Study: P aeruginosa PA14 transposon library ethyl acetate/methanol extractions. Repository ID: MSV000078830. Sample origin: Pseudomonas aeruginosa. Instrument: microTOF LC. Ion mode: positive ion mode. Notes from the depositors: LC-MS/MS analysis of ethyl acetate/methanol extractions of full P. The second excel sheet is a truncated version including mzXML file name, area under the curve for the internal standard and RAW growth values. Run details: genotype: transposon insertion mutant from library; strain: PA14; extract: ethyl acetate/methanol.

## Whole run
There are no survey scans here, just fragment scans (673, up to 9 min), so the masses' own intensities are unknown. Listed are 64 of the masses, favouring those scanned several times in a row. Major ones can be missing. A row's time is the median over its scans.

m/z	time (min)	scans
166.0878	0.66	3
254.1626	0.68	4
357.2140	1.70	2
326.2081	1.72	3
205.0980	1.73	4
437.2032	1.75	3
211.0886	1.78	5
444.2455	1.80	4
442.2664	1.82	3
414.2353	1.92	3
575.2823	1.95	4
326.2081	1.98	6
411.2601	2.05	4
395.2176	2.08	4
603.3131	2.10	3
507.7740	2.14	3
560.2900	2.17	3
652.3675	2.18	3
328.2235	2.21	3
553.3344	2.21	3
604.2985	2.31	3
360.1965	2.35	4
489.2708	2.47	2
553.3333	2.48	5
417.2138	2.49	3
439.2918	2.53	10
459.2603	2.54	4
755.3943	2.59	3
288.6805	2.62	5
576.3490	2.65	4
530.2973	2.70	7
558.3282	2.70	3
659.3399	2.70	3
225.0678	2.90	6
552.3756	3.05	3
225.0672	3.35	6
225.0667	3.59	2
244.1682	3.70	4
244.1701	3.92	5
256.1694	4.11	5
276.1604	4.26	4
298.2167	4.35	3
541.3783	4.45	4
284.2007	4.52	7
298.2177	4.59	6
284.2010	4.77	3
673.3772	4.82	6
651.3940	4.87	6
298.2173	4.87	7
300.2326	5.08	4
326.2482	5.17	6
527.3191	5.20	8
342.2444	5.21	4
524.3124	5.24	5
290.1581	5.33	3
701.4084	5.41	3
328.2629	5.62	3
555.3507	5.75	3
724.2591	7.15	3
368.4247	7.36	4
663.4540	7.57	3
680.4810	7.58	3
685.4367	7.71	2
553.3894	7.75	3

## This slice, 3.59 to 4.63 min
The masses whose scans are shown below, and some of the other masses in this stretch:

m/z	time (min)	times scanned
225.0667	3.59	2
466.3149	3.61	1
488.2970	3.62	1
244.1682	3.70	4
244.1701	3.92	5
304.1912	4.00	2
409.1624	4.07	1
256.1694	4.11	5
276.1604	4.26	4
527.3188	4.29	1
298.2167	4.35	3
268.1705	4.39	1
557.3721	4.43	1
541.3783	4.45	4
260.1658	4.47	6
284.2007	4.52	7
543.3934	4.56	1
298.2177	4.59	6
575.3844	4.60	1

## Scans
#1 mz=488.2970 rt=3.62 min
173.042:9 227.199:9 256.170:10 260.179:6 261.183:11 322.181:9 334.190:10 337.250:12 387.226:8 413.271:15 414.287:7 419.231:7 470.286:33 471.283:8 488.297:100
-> Likely glycocholic acid, CC(CCC(=O)NCC(=O)O)C1CCC2C3C(O)CC4CC(O)CCC4(C)C3CC(O)C12C or a close isomer (C26H43NO6, [M+Na]+). Confidence 0.83. Likely class: Steroids and steroid derivatives. A better scan would help confirm this.
Candidates for C26H43NO6 [M+Na]+, with the chance of each: glycocholic acid, CC(CCC(=O)NCC(=O)O)C1CCC2C3C(O)CC4CC(O)CCC4(C)C3CC(O)C12C: 29%; glycohyocholic acid, CC(CCC(=O)NCC(=O)O)C1CCC2C3C(O)C(O)C4CC(O)CCC4(C)C3CCC12C: 9%; CC(CCC(=O)NCC(=O)O)C1CCC2C3(O)CCC4CC(O)CCC4(C)C3CC(O)C12C: 4%; CC(CCC(=O)O)C1CCC2C3C(O)CC4CC(OC(=O)CN)CCC4(C)C3CC(O)C12C: 3%; not listed: 55%
Fragment ions: 173.042 C5H10NaO5+; 227.199 C14H27O2+; 256.170 C17H22NO+; 413.271 C26H37O4+; 470.286 C26H41NNaO5+; 488.297 C26H43NNaO6+ (precursor)

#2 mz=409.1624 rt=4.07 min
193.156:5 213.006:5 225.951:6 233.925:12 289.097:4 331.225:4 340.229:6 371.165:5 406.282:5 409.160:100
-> Best ion formula, uncertain: C22H26NaO6+. This ion alone may not settle the call.

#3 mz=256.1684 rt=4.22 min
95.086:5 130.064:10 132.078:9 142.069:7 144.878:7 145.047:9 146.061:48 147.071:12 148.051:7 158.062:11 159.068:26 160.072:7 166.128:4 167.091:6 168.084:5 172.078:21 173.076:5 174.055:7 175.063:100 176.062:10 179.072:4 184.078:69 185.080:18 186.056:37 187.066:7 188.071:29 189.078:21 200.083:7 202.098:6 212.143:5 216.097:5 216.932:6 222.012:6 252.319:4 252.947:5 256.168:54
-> Best ion formula, uncertain: C17H22NO+. A better scan would help confirm this. Much of the strong signal is not assigned to this ion.

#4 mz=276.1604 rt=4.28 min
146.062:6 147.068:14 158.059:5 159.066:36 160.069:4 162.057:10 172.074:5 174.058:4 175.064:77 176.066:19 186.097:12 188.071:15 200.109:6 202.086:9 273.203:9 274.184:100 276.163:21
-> Ion C16H22NO3+, likely [M+H]+ of C16H21NO3; structure open. Confidence 0.83. Likely class: Quinolines and derivatives. A better scan would help confirm this.
Candidates, with the chance of each: 2-heptyl-1,3-dihydroxyquinolin-4-one, CCCCCCCc1c(O)c(=O)c2ccccc2n1O as [M+H]+: 13%; 1-hydroxy-2-(7-hydroxyheptyl)quinolin-1-ium-4-ol, OCCCCCCCc1cc(O)c2ccccc2[n+]1O as [M+H]+: 10%; 3-hydroxy-2-(7-hydroxyheptyl)-1H-quinolin-4-one, OCCCCCCCc1nc2ccccc2c(O)c1O as [M+H]+ (in silico): 9%; not listed: 68%
Fragment ions: 158.059 C10H8NO+; 172.074 C11H10NO+; 188.071 C11H10NO2+; 200.109 C13H14NO+; 202.086 C12H12NO2+

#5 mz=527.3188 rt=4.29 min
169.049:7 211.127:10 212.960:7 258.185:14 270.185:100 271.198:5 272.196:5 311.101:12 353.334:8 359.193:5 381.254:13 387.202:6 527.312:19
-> [M+Na]+ of C26H48O9; a weak lead is Rha-C10-C10, CCCCCCCC(CC(=O)O)OC(=O)CC(CCCCCCC)OC1OC(C)C(O)C(O)C1O or something close to it. A better scan would help confirm this. Confidence 0.63.
Fragment ions: 169.049 C8H9O4+

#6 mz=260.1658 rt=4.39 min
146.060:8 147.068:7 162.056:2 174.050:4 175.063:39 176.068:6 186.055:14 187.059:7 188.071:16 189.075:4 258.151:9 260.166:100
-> Ion C16H22NO2+, likely [M+H]+ of C16H21NO2; structure open. A better scan would help confirm this. Confidence 0.81.
Candidates for C16H21NO2 [M+H]+, with the chance of each: 2-heptyl-3-hydroxy-4(1H)-Quinolone, CCCCCCCc1nc2ccccc2c(O)c1O: 17%; not listed: 83%
Fragment ions: 146.060 C9H8NO+; 162.056 C9H8NO2+; 188.071 C11H10NO2+; 260.166 C16H22NO2+ (precursor)

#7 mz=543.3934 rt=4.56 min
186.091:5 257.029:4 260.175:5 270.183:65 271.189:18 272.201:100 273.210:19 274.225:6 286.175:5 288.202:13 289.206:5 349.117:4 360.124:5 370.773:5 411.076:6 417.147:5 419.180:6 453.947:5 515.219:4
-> Best ion formula, uncertain: C36H51N2O2+. Confidence 0.82.
Fragment ions: 186.091 C12H12NO+; 270.183 C18H24NO+; 272.201 C18H26NO+

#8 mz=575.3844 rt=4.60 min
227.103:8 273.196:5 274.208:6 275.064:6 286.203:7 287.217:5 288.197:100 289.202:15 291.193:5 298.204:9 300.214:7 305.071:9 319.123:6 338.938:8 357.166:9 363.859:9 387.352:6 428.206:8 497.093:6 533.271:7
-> Ion C36H51N2O4+, likely [2M+H]+ of C18H25NO2; structure open. Confidence 0.81. Likely class: Quinolines and derivatives. This ion alone may not settle the call.
Fragment ions: 227.103 C10H15N2O4+; 273.196 C17H25N2O+; 286.203 C15H28NO4+; 288.197 C18H26NO2+; 291.193 C18H27O3+; 300.214 C16H30NO4+

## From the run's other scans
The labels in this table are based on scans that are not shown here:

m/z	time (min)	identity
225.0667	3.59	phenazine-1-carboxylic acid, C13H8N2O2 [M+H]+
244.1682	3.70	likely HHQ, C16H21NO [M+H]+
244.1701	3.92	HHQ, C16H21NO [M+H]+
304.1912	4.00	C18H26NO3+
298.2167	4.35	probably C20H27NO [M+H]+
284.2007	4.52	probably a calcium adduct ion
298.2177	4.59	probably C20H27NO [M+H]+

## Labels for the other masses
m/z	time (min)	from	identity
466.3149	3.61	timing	probably [M+H]+ of the molecule that gives 488.2970 (likely glycocholic acid or an isomer)
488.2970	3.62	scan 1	likely glycocholic acid or an isomer, C26H43NO6 [M+Na]+
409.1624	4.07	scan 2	tentatively C22H26NaO6+
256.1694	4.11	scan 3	tentatively C17H22NO+ (the spectrum may be mixed)
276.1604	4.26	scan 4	probably C16H21NO3 [M+H]+
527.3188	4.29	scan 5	tentatively Rha-C10-C10 or an isomer, C26H48O9 [M+Na]+
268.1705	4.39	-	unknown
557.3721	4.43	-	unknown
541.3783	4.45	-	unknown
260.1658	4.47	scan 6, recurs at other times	probably C16H21NO2 [M+H]+ (perhaps background, or a peak's tail)
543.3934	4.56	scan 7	tentatively C36H51N2O2+
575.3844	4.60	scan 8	probably C18H25NO2 [2M+H]+

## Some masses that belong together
- At 3.62 min, 2 masses probably come from one molecule, likely glycocholic acid or an isomer (C26H43NO6): 488.2970 [M+Na]+ and 466.3149 [M+H]+.